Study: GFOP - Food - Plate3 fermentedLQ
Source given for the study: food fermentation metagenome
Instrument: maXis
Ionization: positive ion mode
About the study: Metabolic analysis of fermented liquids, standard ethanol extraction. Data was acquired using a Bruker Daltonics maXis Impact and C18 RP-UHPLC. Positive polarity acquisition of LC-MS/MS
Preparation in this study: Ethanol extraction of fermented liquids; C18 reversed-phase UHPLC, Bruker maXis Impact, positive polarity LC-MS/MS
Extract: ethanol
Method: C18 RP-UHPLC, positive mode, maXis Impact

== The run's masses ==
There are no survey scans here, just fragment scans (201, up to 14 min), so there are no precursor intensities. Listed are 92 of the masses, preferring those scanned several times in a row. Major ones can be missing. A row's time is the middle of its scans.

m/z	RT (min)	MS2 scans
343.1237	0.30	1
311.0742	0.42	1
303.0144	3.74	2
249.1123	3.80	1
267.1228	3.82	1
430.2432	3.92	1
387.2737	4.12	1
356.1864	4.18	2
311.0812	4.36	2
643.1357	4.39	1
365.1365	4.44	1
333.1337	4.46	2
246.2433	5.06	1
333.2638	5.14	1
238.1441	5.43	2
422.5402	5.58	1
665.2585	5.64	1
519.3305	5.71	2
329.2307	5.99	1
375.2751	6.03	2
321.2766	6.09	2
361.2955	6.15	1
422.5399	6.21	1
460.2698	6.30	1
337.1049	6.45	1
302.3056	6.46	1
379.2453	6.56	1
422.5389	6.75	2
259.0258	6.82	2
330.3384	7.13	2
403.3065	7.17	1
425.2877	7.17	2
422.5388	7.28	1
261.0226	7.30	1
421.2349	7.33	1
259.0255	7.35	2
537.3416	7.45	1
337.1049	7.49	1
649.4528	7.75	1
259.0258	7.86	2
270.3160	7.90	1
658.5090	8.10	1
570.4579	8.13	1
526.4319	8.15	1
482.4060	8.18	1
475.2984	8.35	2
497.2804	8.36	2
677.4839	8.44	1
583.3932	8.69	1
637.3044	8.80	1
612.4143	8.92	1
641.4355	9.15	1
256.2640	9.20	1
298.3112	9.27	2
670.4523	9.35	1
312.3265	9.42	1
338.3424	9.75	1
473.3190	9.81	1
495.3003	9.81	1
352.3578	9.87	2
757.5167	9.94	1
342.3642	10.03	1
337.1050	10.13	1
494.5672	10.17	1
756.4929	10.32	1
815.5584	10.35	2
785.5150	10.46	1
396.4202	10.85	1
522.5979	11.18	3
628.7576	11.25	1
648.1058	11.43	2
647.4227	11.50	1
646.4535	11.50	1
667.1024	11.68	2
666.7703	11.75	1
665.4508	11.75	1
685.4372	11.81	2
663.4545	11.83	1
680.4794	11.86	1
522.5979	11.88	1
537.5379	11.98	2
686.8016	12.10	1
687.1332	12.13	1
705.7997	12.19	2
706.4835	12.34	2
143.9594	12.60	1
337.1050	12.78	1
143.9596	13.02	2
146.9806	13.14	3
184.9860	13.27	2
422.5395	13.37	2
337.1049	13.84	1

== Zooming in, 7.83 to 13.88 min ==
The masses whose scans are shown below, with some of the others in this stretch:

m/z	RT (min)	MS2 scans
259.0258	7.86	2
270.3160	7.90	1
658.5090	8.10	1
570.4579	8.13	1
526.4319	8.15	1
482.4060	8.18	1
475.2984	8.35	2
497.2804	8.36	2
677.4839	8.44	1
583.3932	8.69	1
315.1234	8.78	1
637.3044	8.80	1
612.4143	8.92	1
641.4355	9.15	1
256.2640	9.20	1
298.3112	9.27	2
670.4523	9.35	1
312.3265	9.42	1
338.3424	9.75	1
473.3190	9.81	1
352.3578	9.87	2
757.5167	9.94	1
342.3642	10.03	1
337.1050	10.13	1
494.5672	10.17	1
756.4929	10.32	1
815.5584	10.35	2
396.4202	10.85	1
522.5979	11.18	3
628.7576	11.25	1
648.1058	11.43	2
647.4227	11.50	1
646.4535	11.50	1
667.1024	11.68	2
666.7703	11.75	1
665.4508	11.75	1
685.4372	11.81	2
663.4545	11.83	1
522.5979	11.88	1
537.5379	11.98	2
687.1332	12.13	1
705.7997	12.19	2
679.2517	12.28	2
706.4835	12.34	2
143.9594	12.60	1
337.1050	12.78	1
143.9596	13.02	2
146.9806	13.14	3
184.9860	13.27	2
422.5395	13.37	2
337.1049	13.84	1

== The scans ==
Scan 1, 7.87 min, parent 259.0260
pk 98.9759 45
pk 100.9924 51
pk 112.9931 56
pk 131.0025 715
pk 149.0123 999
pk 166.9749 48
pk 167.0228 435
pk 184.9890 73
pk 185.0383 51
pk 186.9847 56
Reads as metal adduct ion. (p = 0.82)

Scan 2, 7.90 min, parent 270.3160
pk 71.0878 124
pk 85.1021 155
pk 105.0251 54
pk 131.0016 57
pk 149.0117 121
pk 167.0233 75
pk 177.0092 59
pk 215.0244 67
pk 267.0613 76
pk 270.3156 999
Ion formula C18H40N+; adduct and structure open.

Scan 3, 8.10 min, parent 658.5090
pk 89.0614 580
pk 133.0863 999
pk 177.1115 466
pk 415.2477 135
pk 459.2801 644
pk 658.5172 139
C33H72NO11+; most likely C33H68O11 as [M+NH4]+. No structure assigned. (p = 0.91).
Fragment ions: 133.0863 = C6H13O3+; 177.1115 = C8H17O4+; 459.2801 = C20H43O11+ (C13H29N lost); 658.5172 = C33H72NO11+ (precursor)
Candidates for C33H68O11 [M+NH4]+, with the chance of each: CCCCCCCCCCCC(C)OCCOCCOCCOCCOCCOCCOCCOCCOCCOCCO, p=0.13; C13-Alcohol-10-ethoxylate, CCCCCCCCCCCCCOCCOCCOCCOCCOCCOCCOCCOCCOCCOCCO, p=0.11; something else, p=0.76

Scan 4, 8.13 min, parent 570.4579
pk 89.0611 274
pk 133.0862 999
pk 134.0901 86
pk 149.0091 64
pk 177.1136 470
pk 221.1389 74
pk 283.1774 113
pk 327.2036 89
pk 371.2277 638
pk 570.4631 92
C29H64NO9+; most likely C29H60O9 as [M+NH4]+. No structure assigned. (p = 0.92).
Fragment ions: 89.0611 = C4H9O2+; 133.0862 = C6H13O3+; 149.0091 = C4H5O6+; 177.1136 = C8H17O4+; 221.1389 = C10H21O5+; 283.1774 = C12H27O7+; 327.2036 = C14H31O8+; 371.2277 = C16H35O9+ (C13H29N lost); 570.4631 = C29H64NO9+ (precursor)
Candidates for C29H60O9 [M+NH4]+, with the chance of each: CCCCCCCCCCCC(C)OCCOCCOCCOCCOCCOCCOCCOCCO, p=0.23; CCCCCCCCCCCCCOCCOCCOCCOCCOCCOCCOCCOCCO, p=0.06; CCCCCCC(CCCCCC)OCCOCCOCCOCCOCCOCCOCCOCCO (in silico), p=0.03; something else, p=0.68

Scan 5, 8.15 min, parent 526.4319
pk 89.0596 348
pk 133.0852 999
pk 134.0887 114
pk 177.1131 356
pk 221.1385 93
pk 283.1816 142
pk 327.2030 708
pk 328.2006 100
C27H60NO8+; most likely C27H56O8 as [M+NH4]+. No structure assigned. (p = 0.97). Class: Organooxygen compounds.
Fragment ions: 327.2030 = C14H31O8+ (C13H29N lost)
Candidates for C27H56O8 [M+NH4]+, with the chance of each: CCCCCCCCCCCCCOCCOCCOCCOCCOCCOCCOCCO, p=0.19; CCCCCCCCCCCC(C)OCCOCCOCCOCCOCCOCCOCCO (in silico), p=0.10; something else, p=0.71

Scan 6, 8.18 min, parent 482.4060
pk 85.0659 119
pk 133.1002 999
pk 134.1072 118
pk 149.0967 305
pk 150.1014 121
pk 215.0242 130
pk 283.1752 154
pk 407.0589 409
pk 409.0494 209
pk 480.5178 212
C25H56NO7+; most likely C25H52O7 as [M+NH4]+. No structure assigned. This scan alone may not settle the call. (p = 0.89).
Fragment ions: 85.0659 = C5H9O+; 133.1002 = C10H13+; 149.0967 = C10H13O+; 283.1752 = C12H27O7+ (C13H29N lost)
Candidates for C25H52O7 [M+NH4]+, with the chance of each: CCCCCCCCCCCCCOCCOCCOCCOCCOCCOCCO, p=0.21; CCCCCCCCCCCC(C)OCCOCCOCCOCCOCCOCCO (in silico), p=0.09; something else, p=0.70

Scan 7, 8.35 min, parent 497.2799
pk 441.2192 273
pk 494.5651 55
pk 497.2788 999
Tentatively bis(2,4-ditert-butylphenyl) hydrogen phosphate, CC(C)(C)c1ccc(OP(=O)(O)Oc2ccc(C(C)(C)C)cc2C(C)(C)C)c(C(C)(C)C)c1 (C28H43O4P, [M+Na]+). Another ion of the same compound would help confirm this. (p = 0.54).
Fragment ions: 441.2192 = C24H35NaO4P+ (C4H8 lost); 497.2788 = C28H43NaO4P+ (precursor)

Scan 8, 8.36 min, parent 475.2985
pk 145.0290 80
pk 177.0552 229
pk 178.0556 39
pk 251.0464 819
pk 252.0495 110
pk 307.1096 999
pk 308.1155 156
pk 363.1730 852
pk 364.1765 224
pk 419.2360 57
Elutes with scan 7, and the two masses fit one molecule, C28H43O4P, as [M+Na]+ there and [M+H]+ here. Tentatively bis(2,4-ditert-butylphenyl) hydrogen phosphate, CC(C)(C)c1ccc(OP(=O)(O)Oc2ccc(C(C)(C)C)cc2C(C)(C)C)c(C(C)(C)C)c1 (C28H43O4P, [M+H]+). (p = 0.55).
Fragment ions: 251.0464 = C12H12O4P+; 307.1096 = C16H20O4P+ (C12H24 lost); 363.1730 = C20H28O4P+ (C8H16 lost); 419.2360 = C24H36O4P+ (C4H8 lost)
Candidates for C28H43O4P [M+H]+, with the chance of each: bis(2,4-ditert-butylphenyl) hydrogen phosphate, CC(C)(C)c1ccc(OP(=O)(O)Oc2ccc(C(C)(C)C)cc2C(C)(C)C)c(C(C)(C)C)c1, p=0.55; something else, p=0.45

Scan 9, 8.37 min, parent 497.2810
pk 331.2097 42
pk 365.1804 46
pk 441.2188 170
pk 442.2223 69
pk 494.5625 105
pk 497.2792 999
Tentatively bis(2,4-ditert-butylphenyl) hydrogen phosphate, CC(C)(C)c1ccc(OP(=O)(O)Oc2ccc(C(C)(C)C)cc2C(C)(C)C)c(C(C)(C)C)c1 (C28H43O4P, [M+Na]+). Another ion of the same compound would help confirm this. (p = 0.51).
Fragment ions: 441.2188 = C24H35NaO4P+ (C4H8 lost); 497.2792 = C28H43NaO4P+ (precursor)

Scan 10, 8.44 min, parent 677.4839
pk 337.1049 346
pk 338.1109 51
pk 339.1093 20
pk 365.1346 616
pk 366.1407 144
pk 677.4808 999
Tentative composition C34H70NaO11+. Another ion of the same compound would help confirm this.

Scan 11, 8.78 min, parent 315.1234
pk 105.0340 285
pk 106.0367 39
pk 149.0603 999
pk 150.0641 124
[M+H]+ of C18H18O5, probably Diethylene glycol dibenzoate, O=C(OCCOCCOC(=O)c1ccccc1)c1ccccc1. (p = 0.84).
Fragment ions: 105.0340 = C7H5O+ benzoyl; 149.0603 = C9H9O2+ (C9H10O3 lost)
Candidates for C18H18O5 [M+H]+, with the chance of each: Diethylene glycol dibenzoate, O=C(OCCOCCOC(=O)c1ccccc1)c1ccccc1, p=0.84; something else, p=0.16

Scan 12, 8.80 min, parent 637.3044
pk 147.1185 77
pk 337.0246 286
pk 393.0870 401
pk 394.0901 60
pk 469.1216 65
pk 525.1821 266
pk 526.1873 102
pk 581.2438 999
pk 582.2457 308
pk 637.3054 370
Tentative composition C33H51O8P2+. (p = 0.58).
Fragment ions: 393.0870 = C15H23O8P2+; 469.1216 = C21H27O8P2+ (C12H24 lost); 525.1821 = C25H35O8P2+ (C8H16 lost); 581.2438 = C29H43O8P2+ (C4H8 lost); 637.3054 = C33H51O8P2+ (precursor)
Candidates for C33H50O8P2 [M+H]+, with the chance of each: CC(C)(C)c1ccc(OP2(=O)OCC3(CO2)COP(=O)(Oc2ccc(C(C)(C)C)cc2C(C)(C)C)OC3)c(C(C)(C)C)c1, p=0.47; something else, p=0.53

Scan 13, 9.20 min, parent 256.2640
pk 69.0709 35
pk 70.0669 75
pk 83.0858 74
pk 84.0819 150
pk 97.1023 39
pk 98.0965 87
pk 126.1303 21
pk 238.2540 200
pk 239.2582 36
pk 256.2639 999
Ion formula C16H34NO+; adduct and structure open. (p = 1.00).
Fragment ions: 69.0709 = C5H9+ (C11H25NO lost); 83.0858 = C6H11+ (C10H23NO lost); 84.0819 = C5H10N+ (C11H24O lost); 97.1023 = C7H13+ (C9H21NO lost); 98.0965 = C6H12N+ (C10H22O lost); 238.2540 = C16H32N+ (H2O lost); 256.2639 = C16H34NO+ (precursor)

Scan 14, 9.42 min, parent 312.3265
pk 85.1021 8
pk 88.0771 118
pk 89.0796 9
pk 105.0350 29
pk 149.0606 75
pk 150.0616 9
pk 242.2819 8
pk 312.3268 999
C20H42NO+; most likely C20H41NO as [M+H]+. No structure assigned. (p = 0.91).
Fragment ions: 85.1021 = C6H13+; 88.0771 = C4H10NO+; 312.3268 = C20H42NO+ (precursor)
Candidates for C20H41NO [M+H]+, with the chance of each: N-hexadecylbutanamide, CCCCCCCCCCCCCCCCNC(=O)CCC, p=0.06; 4-hexadecylmorpholine, CCCCCCCCCCCCCCCCN1CCOCC1, p=0.04; N-hexadecyl-2-methylpropanamide, CCCCCCCCCCCCCCCCNC(=O)C(C)C, p=0.04; something else, p=0.86

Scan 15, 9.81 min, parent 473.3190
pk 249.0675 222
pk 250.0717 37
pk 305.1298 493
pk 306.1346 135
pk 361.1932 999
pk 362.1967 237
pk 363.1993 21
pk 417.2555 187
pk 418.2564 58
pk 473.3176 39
C29H46O3P+; most likely C29H45O3P as [M+H]+. No structure assigned. (p = 0.94).
Fragment ions: 249.0675 = C13H14O3P+; 305.1298 = C17H22O3P+ (C12H24 lost); 361.1932 = C21H30O3P+ (C8H16 lost); 417.2555 = C25H38O3P+ (C4H8 lost); 473.3176 = C29H46O3P+ (precursor)
Candidates for C29H45O3P [M+H]+, with the chance of each: CC(C)(C)c1ccc(OP(C)(=O)Oc2ccc(C(C)(C)C)cc2C(C)(C)C)c(C(C)(C)C)c1, p=0.25; bis(2,4-ditert-butylphenyl) methyl phosphite, COP(Oc1ccc(C(C)(C)C)cc1C(C)(C)C)Oc1ccc(C(C)(C)C)cc1C(C)(C)C, p=0.14; Cc1cc(C(C)(C)C)c(OP(O)Oc2ccc(C(C)(C)C)cc2C(C)(C)C)c(C(C)(C)C)c1, p=0.11; something else, p=0.50

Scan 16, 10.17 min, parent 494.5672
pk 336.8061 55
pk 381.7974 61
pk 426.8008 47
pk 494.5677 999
Reads as inorganic or metal-containing ion. (p = 0.80)

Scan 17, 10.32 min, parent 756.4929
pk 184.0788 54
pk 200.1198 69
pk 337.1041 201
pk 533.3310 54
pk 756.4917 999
Tentative composition C40H70NO12+. This scan alone may not settle the call.

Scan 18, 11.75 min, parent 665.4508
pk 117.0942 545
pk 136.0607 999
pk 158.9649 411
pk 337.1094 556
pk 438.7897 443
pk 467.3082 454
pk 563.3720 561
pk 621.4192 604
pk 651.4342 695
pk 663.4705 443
Tentative composition C42H64O4P+. What was isolated is the M+2 isotope of that ion.

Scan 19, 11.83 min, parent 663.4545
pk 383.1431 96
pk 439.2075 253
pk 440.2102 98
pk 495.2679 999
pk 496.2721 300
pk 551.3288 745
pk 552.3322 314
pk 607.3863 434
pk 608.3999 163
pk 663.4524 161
C42H63O4P, seen as [M+H]+. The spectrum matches Tris(2,4-di-tert-butylphenyl)phosphate, CC(C)(C)c1ccc(OP(=O)(Oc2ccc(C(C)(C)C)cc2C(C)(C)C)Oc2ccc(C(C)(C)C)cc2C(C)(C)C)c(C(C)(C)C)c1 (MSI level 2).
Fragment ions: 383.1431 = C22H24O4P+; 439.2075 = C26H32O4P+; 495.2679 = C30H40O4P+ (C12H24 lost); 551.3288 = C34H48O4P+ (C8H16 lost); 663.4524 = C42H64O4P+ (precursor)

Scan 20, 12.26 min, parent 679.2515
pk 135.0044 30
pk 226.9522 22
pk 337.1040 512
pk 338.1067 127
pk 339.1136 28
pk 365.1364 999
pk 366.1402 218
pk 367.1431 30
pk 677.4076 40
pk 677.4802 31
Ranked ion formulas (unconfirmed): C38H40NaO10+ 0.10.

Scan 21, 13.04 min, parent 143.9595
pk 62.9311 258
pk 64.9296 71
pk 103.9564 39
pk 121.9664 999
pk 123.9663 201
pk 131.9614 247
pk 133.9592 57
Reads as inorganic or metal-containing ion. (p = 0.80)

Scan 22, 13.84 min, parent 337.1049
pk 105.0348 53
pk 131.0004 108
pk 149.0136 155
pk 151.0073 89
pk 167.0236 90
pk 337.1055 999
Ion formula C18H18NaO5+; adduct and structure open. Another ion of the same compound would help confirm this.

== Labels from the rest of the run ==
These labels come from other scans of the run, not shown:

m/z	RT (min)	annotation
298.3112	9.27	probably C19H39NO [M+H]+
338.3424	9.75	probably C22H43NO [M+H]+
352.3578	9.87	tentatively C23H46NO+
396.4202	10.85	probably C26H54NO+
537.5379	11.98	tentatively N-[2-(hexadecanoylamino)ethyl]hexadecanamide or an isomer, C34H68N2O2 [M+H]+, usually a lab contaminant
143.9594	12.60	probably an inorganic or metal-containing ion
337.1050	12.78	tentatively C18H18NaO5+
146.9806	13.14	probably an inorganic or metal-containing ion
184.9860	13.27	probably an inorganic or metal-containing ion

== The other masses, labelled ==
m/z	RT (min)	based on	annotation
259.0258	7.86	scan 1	probably a metal adduct ion
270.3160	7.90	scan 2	probably C18H40N+
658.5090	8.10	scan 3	probably C33H68O11 [M+NH4]+
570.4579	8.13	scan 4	probably C29H60O9 [M+NH4]+
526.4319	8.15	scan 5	probably C27H56O8 [M+NH4]+
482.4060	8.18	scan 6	probably C25H52O7 [M+NH4]+
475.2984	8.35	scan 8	tentatively bis(2,4-ditert-butylphenyl) hydrogen phosphate, C28H43O4P [M+H]+, usually a lab contaminant
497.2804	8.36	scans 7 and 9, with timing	probably [M+Na]+ of the molecule that gives 475.2984 (C28H43O4P), usually a lab contaminant
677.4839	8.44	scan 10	tentatively C34H70NaO11+
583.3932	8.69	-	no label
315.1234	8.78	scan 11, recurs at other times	likely Diethylene glycol dibenzoate, C18H18O5 [M+H]+, usually a lab contaminant (perhaps background, or a peak's tail)
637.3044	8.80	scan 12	tentatively C33H51O8P2+
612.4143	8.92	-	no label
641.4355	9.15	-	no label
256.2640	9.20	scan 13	C16H34NO+
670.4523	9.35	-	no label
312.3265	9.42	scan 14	probably C20H41NO [M+H]+
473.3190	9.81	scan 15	probably C29H45O3P [M+H]+
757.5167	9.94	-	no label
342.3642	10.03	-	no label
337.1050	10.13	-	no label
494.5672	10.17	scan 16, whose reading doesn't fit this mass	no label
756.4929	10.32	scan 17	tentatively C40H70NO12+
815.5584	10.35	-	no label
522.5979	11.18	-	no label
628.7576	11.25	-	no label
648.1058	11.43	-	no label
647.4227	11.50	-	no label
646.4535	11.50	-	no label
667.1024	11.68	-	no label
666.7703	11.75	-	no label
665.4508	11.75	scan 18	perhaps an isotope peak of C42H64O4P+
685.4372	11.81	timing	probably [M+Na]+ of the molecule that gives 663.4545 (putatively Tris(2,4-di-tert-butylphenyl)phosphate), usually a lab contaminant
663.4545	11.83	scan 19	putatively Tris(2,4-di-tert-butylphenyl)phosphate, C42H63O4P [M+H]+, usually a lab contaminant
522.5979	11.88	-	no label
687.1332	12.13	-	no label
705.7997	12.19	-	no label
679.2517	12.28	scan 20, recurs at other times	no label (perhaps background, or a peak's tail)
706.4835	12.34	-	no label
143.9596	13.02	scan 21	probably an inorganic or metal-containing ion
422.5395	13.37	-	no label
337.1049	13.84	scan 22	probably C18H18NaO5+

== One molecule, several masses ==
- At 8.35 min, 2 masses probably come from one molecule, tentatively bis(2,4-ditert-butylphenyl) hydrogen phosphate (C28H43O4P), usually a lab contaminant: 475.2984 [M+H]+ and 497.2804 [M+Na]+.
- At 11.83 min, 2 masses probably come from one molecule, putatively Tris(2,4-di-tert-butylphenyl)phosphate (C42H63O4P), usually a lab contaminant: 663.4545 [M+H]+ and 685.4372 [M+Na]+.